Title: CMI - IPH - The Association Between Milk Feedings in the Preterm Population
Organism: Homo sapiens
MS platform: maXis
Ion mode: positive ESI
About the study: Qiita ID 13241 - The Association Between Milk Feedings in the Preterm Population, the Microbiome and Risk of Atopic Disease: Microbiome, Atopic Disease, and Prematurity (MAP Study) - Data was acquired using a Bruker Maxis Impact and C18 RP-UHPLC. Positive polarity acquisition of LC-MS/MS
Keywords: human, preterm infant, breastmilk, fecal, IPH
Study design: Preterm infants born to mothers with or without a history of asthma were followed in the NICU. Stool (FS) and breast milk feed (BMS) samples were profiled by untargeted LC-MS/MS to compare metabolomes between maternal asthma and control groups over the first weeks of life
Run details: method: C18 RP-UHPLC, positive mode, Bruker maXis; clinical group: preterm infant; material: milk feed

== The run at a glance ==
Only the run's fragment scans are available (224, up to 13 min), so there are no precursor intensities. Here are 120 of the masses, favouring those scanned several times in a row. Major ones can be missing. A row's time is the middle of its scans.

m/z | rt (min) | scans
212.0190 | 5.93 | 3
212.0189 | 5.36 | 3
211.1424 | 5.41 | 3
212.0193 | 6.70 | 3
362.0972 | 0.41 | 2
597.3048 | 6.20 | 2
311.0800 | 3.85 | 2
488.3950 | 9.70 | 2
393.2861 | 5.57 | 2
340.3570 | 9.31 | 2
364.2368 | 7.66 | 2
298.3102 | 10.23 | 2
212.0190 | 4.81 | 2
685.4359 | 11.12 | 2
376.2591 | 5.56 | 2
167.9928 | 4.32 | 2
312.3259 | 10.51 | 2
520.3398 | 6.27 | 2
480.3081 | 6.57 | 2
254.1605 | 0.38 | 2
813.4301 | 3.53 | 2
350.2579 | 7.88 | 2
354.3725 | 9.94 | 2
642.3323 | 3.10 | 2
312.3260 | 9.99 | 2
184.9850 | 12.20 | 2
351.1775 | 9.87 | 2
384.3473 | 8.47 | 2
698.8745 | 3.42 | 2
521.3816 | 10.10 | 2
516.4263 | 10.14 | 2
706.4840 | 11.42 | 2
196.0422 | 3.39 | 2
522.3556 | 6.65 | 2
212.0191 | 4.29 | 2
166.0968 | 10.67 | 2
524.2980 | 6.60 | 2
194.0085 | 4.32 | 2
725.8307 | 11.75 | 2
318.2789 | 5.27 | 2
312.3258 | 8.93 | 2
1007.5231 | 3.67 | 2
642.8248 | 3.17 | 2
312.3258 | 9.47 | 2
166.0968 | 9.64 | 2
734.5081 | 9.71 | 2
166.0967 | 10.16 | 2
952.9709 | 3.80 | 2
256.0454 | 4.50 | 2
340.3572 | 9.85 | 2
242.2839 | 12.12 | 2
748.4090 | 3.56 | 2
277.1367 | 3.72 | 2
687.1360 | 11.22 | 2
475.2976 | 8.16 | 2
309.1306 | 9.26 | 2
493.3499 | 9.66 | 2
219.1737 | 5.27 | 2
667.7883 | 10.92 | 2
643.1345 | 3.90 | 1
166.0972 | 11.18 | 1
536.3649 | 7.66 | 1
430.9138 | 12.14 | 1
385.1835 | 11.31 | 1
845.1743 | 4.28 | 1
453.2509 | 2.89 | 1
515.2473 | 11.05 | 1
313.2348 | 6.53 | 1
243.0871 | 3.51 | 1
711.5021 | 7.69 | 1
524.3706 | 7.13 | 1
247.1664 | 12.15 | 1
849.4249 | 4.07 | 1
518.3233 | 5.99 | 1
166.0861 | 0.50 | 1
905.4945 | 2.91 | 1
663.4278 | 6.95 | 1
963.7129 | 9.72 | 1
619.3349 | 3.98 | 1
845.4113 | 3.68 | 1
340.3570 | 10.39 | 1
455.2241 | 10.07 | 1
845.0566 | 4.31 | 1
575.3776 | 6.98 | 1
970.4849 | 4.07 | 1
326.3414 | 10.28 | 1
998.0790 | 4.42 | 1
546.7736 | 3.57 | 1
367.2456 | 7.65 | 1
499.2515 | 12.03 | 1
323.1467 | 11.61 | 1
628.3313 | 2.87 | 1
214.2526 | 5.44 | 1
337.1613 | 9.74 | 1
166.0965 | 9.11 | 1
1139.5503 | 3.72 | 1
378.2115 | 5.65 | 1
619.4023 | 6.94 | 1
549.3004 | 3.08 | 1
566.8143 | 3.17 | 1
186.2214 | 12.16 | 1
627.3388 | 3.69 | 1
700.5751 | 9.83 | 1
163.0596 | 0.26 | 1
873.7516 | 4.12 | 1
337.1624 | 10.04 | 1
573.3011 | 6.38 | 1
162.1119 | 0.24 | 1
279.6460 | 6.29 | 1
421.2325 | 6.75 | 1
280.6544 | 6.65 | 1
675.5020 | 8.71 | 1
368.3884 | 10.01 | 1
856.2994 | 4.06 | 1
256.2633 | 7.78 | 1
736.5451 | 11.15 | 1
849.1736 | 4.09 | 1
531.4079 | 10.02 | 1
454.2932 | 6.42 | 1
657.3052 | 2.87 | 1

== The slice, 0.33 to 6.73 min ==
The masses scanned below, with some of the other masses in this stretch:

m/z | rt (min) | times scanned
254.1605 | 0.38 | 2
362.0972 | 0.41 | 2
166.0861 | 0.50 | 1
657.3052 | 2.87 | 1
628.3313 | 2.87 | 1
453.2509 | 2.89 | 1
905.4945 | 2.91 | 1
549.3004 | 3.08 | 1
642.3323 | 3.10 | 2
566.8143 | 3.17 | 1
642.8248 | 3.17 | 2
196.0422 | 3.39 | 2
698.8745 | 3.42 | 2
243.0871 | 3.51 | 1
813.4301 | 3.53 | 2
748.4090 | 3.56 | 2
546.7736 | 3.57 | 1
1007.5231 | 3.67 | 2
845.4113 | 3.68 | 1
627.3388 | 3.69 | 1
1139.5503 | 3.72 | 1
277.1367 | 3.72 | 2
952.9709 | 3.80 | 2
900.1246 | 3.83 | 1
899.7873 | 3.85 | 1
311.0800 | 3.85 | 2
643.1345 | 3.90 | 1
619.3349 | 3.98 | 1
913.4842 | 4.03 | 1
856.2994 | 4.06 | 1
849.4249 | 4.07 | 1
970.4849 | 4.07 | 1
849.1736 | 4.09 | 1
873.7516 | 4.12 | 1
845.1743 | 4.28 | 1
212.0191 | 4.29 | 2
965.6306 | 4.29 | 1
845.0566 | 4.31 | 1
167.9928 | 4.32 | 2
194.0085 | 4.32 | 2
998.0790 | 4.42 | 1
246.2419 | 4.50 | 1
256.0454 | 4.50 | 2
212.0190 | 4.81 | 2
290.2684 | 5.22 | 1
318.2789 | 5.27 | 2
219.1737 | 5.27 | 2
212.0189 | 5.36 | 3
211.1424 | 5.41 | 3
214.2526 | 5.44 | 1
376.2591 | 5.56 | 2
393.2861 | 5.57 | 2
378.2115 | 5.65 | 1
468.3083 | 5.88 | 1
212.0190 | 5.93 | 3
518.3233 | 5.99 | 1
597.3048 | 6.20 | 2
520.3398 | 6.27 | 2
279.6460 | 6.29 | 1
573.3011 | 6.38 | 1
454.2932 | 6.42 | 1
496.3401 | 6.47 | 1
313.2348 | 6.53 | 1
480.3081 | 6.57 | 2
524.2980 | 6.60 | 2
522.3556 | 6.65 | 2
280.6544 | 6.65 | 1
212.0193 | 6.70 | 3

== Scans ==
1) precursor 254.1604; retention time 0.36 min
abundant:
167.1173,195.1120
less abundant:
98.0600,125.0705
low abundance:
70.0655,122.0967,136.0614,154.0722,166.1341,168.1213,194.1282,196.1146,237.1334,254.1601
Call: [M+H]+ of C11H19N5O2; a weak lead is Verpacamide A, NC(N)=NCCCC1NC(=O)C2CCCN2C1=O or something close to it. Class: Carboxylic acids and derivatives.
Peak formulas, by exact mass: 98.0600 = C5H8NO+ | 125.0705 = C6H9N2O+ | 167.1173 = C9H15N2O+ | 194.1282 = C10H16N3O+ | 195.1120 = C10H15N2O2+ | 254.1601 = C11H20N5O2+ precursor

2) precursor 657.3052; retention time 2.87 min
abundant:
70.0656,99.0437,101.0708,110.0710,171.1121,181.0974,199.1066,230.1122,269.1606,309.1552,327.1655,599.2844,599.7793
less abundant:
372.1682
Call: Small ions: 101.0708 C4H9N2O+, 70.0656 C4H8N+. Often a marker: 70.0656 (proline immonium); isomers are possible. Formula: undetermined. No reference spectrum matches.

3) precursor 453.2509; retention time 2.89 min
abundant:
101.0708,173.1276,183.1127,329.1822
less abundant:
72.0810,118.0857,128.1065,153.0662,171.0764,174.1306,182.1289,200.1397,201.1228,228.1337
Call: Small ions: 118.0857 C5H12NO2+, 101.0708 C4H9N2O+, 72.0810 C4H10N+. Formula: undetermined. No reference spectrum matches.

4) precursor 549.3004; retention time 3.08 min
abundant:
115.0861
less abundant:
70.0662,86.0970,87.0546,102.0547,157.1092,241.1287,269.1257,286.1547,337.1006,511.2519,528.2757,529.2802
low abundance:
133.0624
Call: Small ions: 115.0861 C5H11N2O+, 102.0547 C4H8NO2+, 87.0546 C3H7N2O+, 86.0970 C5H12N+. Formula: undetermined. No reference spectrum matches.

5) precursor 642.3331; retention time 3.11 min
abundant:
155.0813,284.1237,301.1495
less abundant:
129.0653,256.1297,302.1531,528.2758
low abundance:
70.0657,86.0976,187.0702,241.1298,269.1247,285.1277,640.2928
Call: Small ions: 129.0653 C5H9N2O2+, 70.0657 C4H8N+. Formula: undetermined. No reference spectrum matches.

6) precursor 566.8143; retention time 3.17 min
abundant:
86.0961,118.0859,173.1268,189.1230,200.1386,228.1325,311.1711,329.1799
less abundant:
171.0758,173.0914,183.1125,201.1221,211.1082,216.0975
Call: Small ions: 173.0914 C7H13N2O3+, 171.0758 C7H11N2O3+, 118.0859 C5H12NO2+, 86.0961 C5H12N+. Often a marker: 86.0961 (leucine or isoleucine immonium); isomers are possible. Formula: undetermined. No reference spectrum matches.

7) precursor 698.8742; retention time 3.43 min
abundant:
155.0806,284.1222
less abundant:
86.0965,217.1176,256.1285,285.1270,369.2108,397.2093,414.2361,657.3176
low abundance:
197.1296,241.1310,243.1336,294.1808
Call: Small ions: 86.0965 C5H12N+. Often a marker: 86.0965 (leucine or isoleucine immonium); isomers are possible. Formula: undetermined. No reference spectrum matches.

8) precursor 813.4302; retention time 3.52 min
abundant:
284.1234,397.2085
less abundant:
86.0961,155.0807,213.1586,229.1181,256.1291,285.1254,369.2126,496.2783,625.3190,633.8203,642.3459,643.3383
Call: Small ions: 86.0961 C5H12N+. Formula: undetermined. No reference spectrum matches.

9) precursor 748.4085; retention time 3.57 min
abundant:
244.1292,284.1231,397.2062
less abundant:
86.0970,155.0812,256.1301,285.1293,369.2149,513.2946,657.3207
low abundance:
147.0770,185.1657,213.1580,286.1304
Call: Small ions: 155.0812 C7H11N2O2+, 86.0970 C5H12N+. Often a marker: 86.0970 (leucine or isoleucine immonium); isomers are possible. Formula: undetermined. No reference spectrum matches.

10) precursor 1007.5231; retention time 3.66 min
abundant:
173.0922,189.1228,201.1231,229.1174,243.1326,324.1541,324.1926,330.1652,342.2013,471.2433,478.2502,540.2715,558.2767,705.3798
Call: Formula: undetermined. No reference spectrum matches.

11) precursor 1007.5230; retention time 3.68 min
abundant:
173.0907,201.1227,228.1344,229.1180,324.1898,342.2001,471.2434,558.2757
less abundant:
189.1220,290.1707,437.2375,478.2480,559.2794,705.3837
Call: Small ions: 173.0907 C7H13N2O3+. Formula: undetermined. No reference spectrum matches.

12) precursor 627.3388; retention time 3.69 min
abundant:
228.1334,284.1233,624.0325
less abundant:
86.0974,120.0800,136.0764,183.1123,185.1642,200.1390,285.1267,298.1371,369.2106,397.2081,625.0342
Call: Small ions: 120.0800 C8H10N+. Formula: undetermined. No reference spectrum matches.

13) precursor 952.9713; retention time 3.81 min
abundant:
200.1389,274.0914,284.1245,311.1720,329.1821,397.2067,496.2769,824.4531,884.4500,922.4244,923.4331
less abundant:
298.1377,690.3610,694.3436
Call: Formula: undetermined. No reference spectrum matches.

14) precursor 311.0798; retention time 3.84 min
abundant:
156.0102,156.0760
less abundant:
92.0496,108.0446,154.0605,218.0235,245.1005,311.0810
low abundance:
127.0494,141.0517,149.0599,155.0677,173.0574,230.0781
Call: Likely Sulfadimethoxine, COc1cc(NS(=O)(=O)c2ccc(N)cc2)nc(OC)n1 (C12H14N4O4S, [M+H]+). Class: Benzene and substituted derivatives.
Candidates for C12H14N4O4S [M+H]+, with the chance of each: Sulfadimethoxine, COc1cc(NS(=O)(=O)c2ccc(N)cc2)nc(OC)n1 78% | sulphamoprine, COc1cc(OC)nc(NS(=O)(=O)c2ccc(N)cc2)n1 9% | Sulfadoxine, COc1ncnc(NS(=O)(=O)c2ccc(N)cc2)c1OC 5% | not listed 8%
Peak formulas, by exact mass: 92.0496 = C6H6N+ | 108.0446 = C6H6NO+ | 127.0494 = C5H7N2O2+ | 149.0599 = C9H9O2+ | 154.0605 = C6H8N3O2+ | 156.0102 = C6H6NO2S+ | 156.0760 = C6H10N3O2+ | 218.0235 = C6H8N3O4S+ | 311.0810 = C12H15N4O4S+ precursor

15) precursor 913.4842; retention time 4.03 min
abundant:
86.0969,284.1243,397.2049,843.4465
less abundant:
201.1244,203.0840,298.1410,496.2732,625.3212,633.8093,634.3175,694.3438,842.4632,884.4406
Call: Small ions: 86.0969 C5H12N+. Often a marker: 86.0969 (leucine or isoleucine immonium); isomers are possible. Formula: undetermined. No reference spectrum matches.

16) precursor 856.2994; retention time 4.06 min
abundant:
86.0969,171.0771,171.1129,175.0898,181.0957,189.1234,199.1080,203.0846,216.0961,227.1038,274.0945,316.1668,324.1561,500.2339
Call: Small ions: 86.0969 C5H12N+. Often a marker: 86.0969 (leucine or isoleucine immonium); isomers are possible. Formula: undetermined. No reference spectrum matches.

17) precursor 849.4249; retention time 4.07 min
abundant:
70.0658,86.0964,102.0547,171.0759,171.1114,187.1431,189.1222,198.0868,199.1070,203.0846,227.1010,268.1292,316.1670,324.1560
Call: Small ions: 171.0759 C7H11N2O3+, 102.0547 C4H8NO2+, 86.0964 C5H12N+, 70.0658 C4H8N+. Often a marker: 86.0964 (leucine or isoleucine immonium), 70.0658 (proline immonium); isomers are possible. Formula: undetermined. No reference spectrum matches.

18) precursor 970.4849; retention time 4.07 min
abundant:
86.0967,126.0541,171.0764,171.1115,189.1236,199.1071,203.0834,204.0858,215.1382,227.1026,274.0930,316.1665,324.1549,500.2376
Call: Small ions: 86.0967 C5H12N+. Often a marker: 86.0967 (leucine or isoleucine immonium); isomers are possible. Formula: undetermined. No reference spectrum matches.

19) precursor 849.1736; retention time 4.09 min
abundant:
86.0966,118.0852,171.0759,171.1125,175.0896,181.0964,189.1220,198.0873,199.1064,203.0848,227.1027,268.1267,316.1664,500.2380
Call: Small ions: 171.0759 C7H11N2O3+, 118.0852 C5H12NO2+, 86.0966 C5H12N+. Often a marker: 86.0966 (leucine or isoleucine immonium); isomers are possible. Formula: undetermined. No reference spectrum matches.

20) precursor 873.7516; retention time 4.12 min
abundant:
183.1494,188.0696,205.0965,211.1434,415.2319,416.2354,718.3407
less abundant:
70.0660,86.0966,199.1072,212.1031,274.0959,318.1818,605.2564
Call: Small ions: 86.0966 C5H12N+. Often a marker: 86.0966 (leucine or isoleucine immonium); isomers are possible. Formula: undetermined. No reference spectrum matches.

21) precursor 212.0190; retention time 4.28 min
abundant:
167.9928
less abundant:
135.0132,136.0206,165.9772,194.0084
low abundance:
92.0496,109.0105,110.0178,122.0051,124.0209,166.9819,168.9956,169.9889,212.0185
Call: Likely 2-(1,3-benzothiazol-2-ylsulfanyl)ethanol, OCCSc1nc2ccccc2s1 (C9H9NOS2, [M+H]+). Class: Benzothiazoles.
Candidates for C9H9NOS2 [M+H]+, with the chance of each: 2-(1,3-benzothiazol-2-ylsulfanyl)ethanol, OCCSc1nc2ccccc2s1 73% | 1-(1,3-benzothiazol-2-ylsulfanyl)ethanol, CC(O)Sc1nc2ccccc2s1 3% | 2-(2,1-benzothiazol-3-ylsulfanyl)ethanol, OCCSc1snc2ccccc12 3% | not listed 21%
Peak formulas, by exact mass: 124.0209 = C6H6NS+ | 135.0132 = C7H5NS+• | 136.0206 = C7H6NS+ | 165.9772 = C7H4NS2+ | 167.9928 = C7H6NS2+ | 194.0084 = C9H8NS2+ | 212.0185 = C9H10NOS2+ precursor

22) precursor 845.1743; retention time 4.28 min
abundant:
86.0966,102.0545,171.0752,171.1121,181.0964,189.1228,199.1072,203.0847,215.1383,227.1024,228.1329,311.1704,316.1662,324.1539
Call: Small ions: 171.0752 C7H11N2O3+, 102.0545 C4H8NO2+, 86.0966 C5H12N+. Often a marker: 86.0966 (leucine or isoleucine immonium); isomers are possible. Formula: undetermined. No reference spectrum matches.

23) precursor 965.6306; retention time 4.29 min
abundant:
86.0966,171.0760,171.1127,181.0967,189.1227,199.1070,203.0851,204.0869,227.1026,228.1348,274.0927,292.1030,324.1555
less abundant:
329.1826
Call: Small ions: 86.0966 C5H12N+. Often a marker: 86.0966 (leucine or isoleucine immonium); isomers are possible. Formula: undetermined. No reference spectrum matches.

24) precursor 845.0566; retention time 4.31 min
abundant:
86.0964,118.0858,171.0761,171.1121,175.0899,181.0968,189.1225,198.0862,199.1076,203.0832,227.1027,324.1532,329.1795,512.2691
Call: Small ions: 118.0858 C5H12NO2+, 86.0964 C5H12N+. Often a marker: 86.0964 (leucine or isoleucine immonium); isomers are possible. Formula: undetermined. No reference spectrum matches.

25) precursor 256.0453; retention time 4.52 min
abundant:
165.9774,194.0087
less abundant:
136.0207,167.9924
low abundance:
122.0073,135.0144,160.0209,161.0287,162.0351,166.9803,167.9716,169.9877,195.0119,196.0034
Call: Likely 2-[2-(1,3-benzothiazol-2-ylsulfanyl)ethoxy]ethanol, OCCOCCSc1nc2ccccc2s1 (C11H13NO2S2, [M+H]+).
Candidates for C11H13NO2S2 [M+H]+, with the chance of each: 2-[2-(1,3-benzothiazol-2-ylsulfanyl)ethoxy]ethanol, OCCOCCSc1nc2ccccc2s1 78% | not listed 22%
Peak formulas, by exact mass: 136.0207 = C7H6NS+ | 160.0209 = C9H6NS+ | 165.9774 = C7H4NS2+ | 167.9924 = C7H6NS2+ | 194.0087 = C9H8NS2+

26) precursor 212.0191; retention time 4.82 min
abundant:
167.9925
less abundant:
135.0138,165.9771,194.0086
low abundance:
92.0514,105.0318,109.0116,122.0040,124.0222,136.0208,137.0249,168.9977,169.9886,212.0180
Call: Likely 2-(1,3-benzothiazol-2-ylsulfanyl)ethanol, OCCSc1nc2ccccc2s1 (C9H9NOS2, [M+H]+).
Candidates for C9H9NOS2 [M+H]+, with the chance of each: 2-(1,3-benzothiazol-2-ylsulfanyl)ethanol, OCCSc1nc2ccccc2s1 73% | 1-(1,3-benzothiazol-2-ylsulfanyl)ethanol, CC(O)Sc1nc2ccccc2s1 3% | 2-(2,1-benzothiazol-3-ylsulfanyl)ethanol, OCCSc1snc2ccccc12 3% | not listed 21%
Peak formulas, by exact mass: 135.0138 = C7H5NS+• | 136.0208 = C7H6NS+ | 165.9771 = C7H4NS2+ | 167.9925 = C7H6NS2+ | 194.0086 = C9H8NS2+ | 212.0180 = C9H10NOS2+ precursor

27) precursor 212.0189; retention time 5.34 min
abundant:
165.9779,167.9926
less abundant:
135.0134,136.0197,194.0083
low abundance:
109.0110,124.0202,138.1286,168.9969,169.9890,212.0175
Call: Likely 2-(1,3-benzothiazol-2-ylsulfanyl)ethanol, OCCSc1nc2ccccc2s1 (C9H9NOS2, [M+H]+). Class: Benzothiazoles.
Candidates for C9H9NOS2 [M+H]+, with the chance of each: 2-(1,3-benzothiazol-2-ylsulfanyl)ethanol, OCCSc1nc2ccccc2s1 73% | 1-(1,3-benzothiazol-2-ylsulfanyl)ethanol, CC(O)Sc1nc2ccccc2s1 3% | 2-(2,1-benzothiazol-3-ylsulfanyl)ethanol, OCCSc1snc2ccccc12 3% | not listed 21%
Peak formulas, by exact mass: 124.0202 = C6H6NS+ | 135.0134 = C7H5NS+• | 165.9779 = C7H4NS2+ | 167.9926 = C7H6NS2+ | 194.0083 = C9H8NS2+ | 212.0175 = C9H10NOS2+ precursor

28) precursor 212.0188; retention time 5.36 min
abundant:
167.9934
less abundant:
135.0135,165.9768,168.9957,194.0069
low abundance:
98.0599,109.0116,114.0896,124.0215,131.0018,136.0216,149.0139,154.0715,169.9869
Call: Likely 2-(1,3-benzothiazol-2-ylsulfanyl)ethanol, OCCSc1nc2ccccc2s1 (C9H9NOS2, [M+H]+). Class: Benzothiazoles.
Candidates for C9H9NOS2 [M+H]+, with the chance of each: 2-(1,3-benzothiazol-2-ylsulfanyl)ethanol, OCCSc1nc2ccccc2s1 73% | 1-(1,3-benzothiazol-2-ylsulfanyl)ethanol, CC(O)Sc1nc2ccccc2s1 3% | 2-(2,1-benzothiazol-3-ylsulfanyl)ethanol, OCCSc1snc2ccccc12 3% | not listed 21%
Peak formulas, by exact mass: 98.0599 = C5H8NO+ | 124.0215 = C6H6NS+ | 135.0135 = C7H5NS+• | 136.0216 = C7H6NS+ | 165.9768 = C7H4NS2+ | 167.9934 = C7H6NS2+

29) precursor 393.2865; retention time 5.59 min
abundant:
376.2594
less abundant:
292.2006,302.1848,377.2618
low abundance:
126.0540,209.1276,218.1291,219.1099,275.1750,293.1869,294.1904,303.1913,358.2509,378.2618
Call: Tentatively CC(C)(C)C(=O)Nc1cc(NC(=O)C(C)(C)C)cc(NC(=O)C(C)(C)C)c1 (C21H33N3O3, [M+NH4]+). Class: Benzene and substituted derivatives.
Candidates for C21H33N3O3 [M+NH4]+, with the chance of each: CC(C)(C)C(=O)Nc1cc(NC(=O)C(C)(C)C)cc(NC(=O)C(C)(C)C)c1 67% | N-[3,5-bis(2-methylbutanoylamino)phenyl]-2-methylbutanamide, CCC(C)C(=O)Nc1cc(NC(=O)C(C)CC)cc(NC(=O)C(C)CC)c1 5% | not listed 28%
Peak formulas, by exact mass: 209.1276 = C11H17N2O2+ | 275.1750 = C16H23N2O2+ | 292.2006 = C16H26N3O2+ | 376.2594 = C21H34N3O3+

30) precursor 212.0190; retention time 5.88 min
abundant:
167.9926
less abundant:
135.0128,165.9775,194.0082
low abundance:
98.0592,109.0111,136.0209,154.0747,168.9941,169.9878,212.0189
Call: Likely 2-(1,3-benzothiazol-2-ylsulfanyl)ethanol, OCCSc1nc2ccccc2s1 (C9H9NOS2, [M+H]+).
Candidates for C9H9NOS2 [M+H]+, with the chance of each: 2-(1,3-benzothiazol-2-ylsulfanyl)ethanol, OCCSc1nc2ccccc2s1 73% | 1-(1,3-benzothiazol-2-ylsulfanyl)ethanol, CC(O)Sc1nc2ccccc2s1 3% | 2-(2,1-benzothiazol-3-ylsulfanyl)ethanol, OCCSc1snc2ccccc12 3% | not listed 21%
Peak formulas, by exact mass: 98.0592 = C5H8NO+ | 109.0111 = C6H5S+ | 135.0128 = C7H5NS+• | 136.0209 = C7H6NS+ | 165.9775 = C7H4NS2+ | 167.9926 = C7H6NS2+ | 194.0082 = C9H8NS2+ | 212.0189 = C9H10NOS2+ precursor

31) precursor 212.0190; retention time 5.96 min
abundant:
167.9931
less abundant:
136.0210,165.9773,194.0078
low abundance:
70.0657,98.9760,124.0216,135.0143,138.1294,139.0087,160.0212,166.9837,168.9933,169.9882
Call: Likely 2-(1,3-benzothiazol-2-ylsulfanyl)ethanol, OCCSc1nc2ccccc2s1 (C9H9NOS2, [M+H]+). Class: Benzothiazoles.
Candidates for C9H9NOS2 [M+H]+, with the chance of each: 2-(1,3-benzothiazol-2-ylsulfanyl)ethanol, OCCSc1nc2ccccc2s1 72% | 1-(1,3-benzothiazol-2-ylsulfanyl)ethanol, CC(O)Sc1nc2ccccc2s1 3% | 2-(2,1-benzothiazol-3-ylsulfanyl)ethanol, OCCSc1snc2ccccc12 3% | not listed 22%
Peak formulas, by exact mass: 124.0216 = C6H6NS+ | 136.0210 = C7H6NS+ | 165.9773 = C7H4NS2+ | 167.9931 = C7H6NS2+ | 194.0078 = C9H8NS2+

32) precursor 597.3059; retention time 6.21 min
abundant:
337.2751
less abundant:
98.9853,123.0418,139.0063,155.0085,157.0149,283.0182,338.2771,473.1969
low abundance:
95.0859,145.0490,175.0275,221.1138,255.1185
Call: Ion formula C27H50O12P+; adduct and structure open. A better scan would help confirm this.

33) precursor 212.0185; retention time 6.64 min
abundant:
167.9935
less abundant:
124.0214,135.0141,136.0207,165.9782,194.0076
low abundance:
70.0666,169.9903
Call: Likely 2-(1,3-benzothiazol-2-ylsulfanyl)ethanol, OCCSc1nc2ccccc2s1 (C9H9NOS2, [M+H]+).
Candidates for C9H9NOS2 [M+H]+, with the chance of each: 2-(1,3-benzothiazol-2-ylsulfanyl)ethanol, OCCSc1nc2ccccc2s1 73% | 1-(1,3-benzothiazol-2-ylsulfanyl)ethanol, CC(O)Sc1nc2ccccc2s1 3% | 2-(2,1-benzothiazol-3-ylsulfanyl)ethanol, OCCSc1snc2ccccc12 3% | not listed 21%
Peak formulas, by exact mass: 124.0214 = C6H6NS+ | 135.0141 = C7H5NS+• | 136.0207 = C7H6NS+ | 165.9782 = C7H4NS2+ | 167.9935 = C7H6NS2+ | 194.0076 = C9H8NS2+

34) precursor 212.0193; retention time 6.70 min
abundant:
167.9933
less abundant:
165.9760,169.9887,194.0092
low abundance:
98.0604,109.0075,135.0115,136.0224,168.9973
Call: Ion C9H10NOS2+, likely [M+H]+ of C9H9NOS2; structure open. This spectrum alone may not be enough to confirm it.
Candidates for C9H9NOS2 [M+H]+, with the chance of each: 2-(1,3-benzothiazol-2-ylsulfanyl)ethanol, OCCSc1nc2ccccc2s1 51% | not listed 49%
Peak formulas, by exact mass: 98.0604 = C5H8NO+ | 167.9933 = C7H6NS2+ | 194.0092 = C9H8NS2+

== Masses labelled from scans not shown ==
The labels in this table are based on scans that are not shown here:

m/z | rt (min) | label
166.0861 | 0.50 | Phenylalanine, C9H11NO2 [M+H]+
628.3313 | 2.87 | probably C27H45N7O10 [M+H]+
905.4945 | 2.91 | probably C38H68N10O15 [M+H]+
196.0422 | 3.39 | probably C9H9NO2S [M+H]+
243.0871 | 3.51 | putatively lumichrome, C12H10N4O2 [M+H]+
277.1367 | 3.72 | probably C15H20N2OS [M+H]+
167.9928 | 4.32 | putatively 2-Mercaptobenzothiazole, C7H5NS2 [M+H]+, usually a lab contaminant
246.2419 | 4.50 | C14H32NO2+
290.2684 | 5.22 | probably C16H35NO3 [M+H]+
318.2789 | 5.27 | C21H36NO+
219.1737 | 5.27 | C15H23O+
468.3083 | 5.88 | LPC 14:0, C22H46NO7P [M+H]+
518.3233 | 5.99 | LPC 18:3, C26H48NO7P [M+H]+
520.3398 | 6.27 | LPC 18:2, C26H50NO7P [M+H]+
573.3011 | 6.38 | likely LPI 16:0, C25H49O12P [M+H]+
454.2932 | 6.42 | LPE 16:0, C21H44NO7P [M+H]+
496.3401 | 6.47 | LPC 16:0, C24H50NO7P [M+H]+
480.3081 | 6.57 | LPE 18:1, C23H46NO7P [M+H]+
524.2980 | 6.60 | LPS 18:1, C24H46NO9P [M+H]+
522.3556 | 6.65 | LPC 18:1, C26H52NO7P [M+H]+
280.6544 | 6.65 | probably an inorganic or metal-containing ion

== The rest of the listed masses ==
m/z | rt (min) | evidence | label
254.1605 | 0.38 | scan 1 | tentatively Verpacamide A or an isomer, C11H19N5O2 [M+H]+
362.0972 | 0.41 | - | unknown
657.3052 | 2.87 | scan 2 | unknown
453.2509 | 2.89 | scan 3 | unknown
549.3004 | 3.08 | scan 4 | unknown
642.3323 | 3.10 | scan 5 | unknown
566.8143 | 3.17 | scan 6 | unknown
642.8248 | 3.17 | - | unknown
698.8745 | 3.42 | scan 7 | unknown
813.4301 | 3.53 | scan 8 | unknown
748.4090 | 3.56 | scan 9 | unknown
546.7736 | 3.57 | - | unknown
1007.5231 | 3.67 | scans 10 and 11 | unknown
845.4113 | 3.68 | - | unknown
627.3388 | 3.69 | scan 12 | unknown
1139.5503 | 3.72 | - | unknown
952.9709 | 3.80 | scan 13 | unknown
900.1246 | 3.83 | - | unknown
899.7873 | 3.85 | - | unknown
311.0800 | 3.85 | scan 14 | likely Sulfadimethoxine, C12H14N4O4S [M+H]+, often an added standard
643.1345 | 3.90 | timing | probably [2M+Na]+ of the molecule that gives 311.0800 (likely Sulfadimethoxine), often an added standard
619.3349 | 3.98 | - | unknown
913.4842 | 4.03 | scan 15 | unknown
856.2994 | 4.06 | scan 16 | unknown
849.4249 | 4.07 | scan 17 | unknown
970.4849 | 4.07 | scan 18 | unknown
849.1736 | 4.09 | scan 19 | unknown
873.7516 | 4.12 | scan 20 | unknown
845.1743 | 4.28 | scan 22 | unknown
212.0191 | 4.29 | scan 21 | likely 2-(1,3-benzothiazol-2-ylsulfanyl)ethanol, C9H9NOS2 [M+H]+, usually a lab contaminant
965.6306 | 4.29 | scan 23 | unknown
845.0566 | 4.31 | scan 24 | unknown
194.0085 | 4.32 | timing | probably [M+H-H2O]+ of the molecule that gives 212.0191 (likely 2-(1,3-benzothiazol-2-ylsulfanyl)ethanol), usually a lab contaminant
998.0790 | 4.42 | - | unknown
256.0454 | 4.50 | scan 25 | likely 2-[2-(1,3-benzothiazol-2-ylsulfanyl)ethoxy]ethanol, C11H13NO2S2 [M+H]+, usually a lab contaminant
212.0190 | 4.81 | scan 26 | likely 2-(1,3-benzothiazol-2-ylsulfanyl)ethanol, C9H9NOS2 [M+H]+, usually a lab contaminant
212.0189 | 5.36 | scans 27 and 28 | likely 2-(1,3-benzothiazol-2-ylsulfanyl)ethanol, C9H9NOS2 [M+H]+, usually a lab contaminant
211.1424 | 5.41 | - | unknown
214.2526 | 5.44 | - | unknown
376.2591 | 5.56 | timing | probably [M+H]+ of the molecule that gives 393.2861 (C21H33N3O3), usually a lab contaminant
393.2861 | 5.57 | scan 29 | tentatively CC(C)(C)C(=O)Nc1cc(NC(=O)C(C)(C)C)cc(NC(=O)C(C)(C)C)c1, C21H33N3O3 [M+NH4]+, usually a lab contaminant
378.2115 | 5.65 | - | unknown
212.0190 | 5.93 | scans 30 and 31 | likely 2-(1,3-benzothiazol-2-ylsulfanyl)ethanol, C9H9NOS2 [M+H]+, usually a lab contaminant
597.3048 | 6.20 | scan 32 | probably C27H50O12P+
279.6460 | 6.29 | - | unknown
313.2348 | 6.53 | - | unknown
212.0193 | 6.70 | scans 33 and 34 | likely 2-(1,3-benzothiazol-2-ylsulfanyl)ethanol, C9H9NOS2 [M+H]+, usually a lab contaminant

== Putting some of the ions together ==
- At 3.85 min, 2 masses probably come from one molecule, likely Sulfadimethoxine (C12H14N4O4S), often an added standard: 311.0800 [M+H]+ and 643.1345 [2M+Na]+.
- At 4.29 min, 2 masses probably come from one molecule, likely 2-(1,3-benzothiazol-2-ylsulfanyl)ethanol (C9H9NOS2), usually a lab contaminant: 212.0191 [M+H]+ and 194.0085 [M+H-H2O]+.
- At 5.57 min, 2 masses probably come from one molecule, tentatively CC(C)(C)C(=O)Nc1cc(NC(=O)C(C)(C)C)cc(NC(=O)C(C)(C)C)c1 (C21H33N3O3), usually a lab contaminant: 393.2861 [M+NH4]+ and 376.2591 [M+H]+.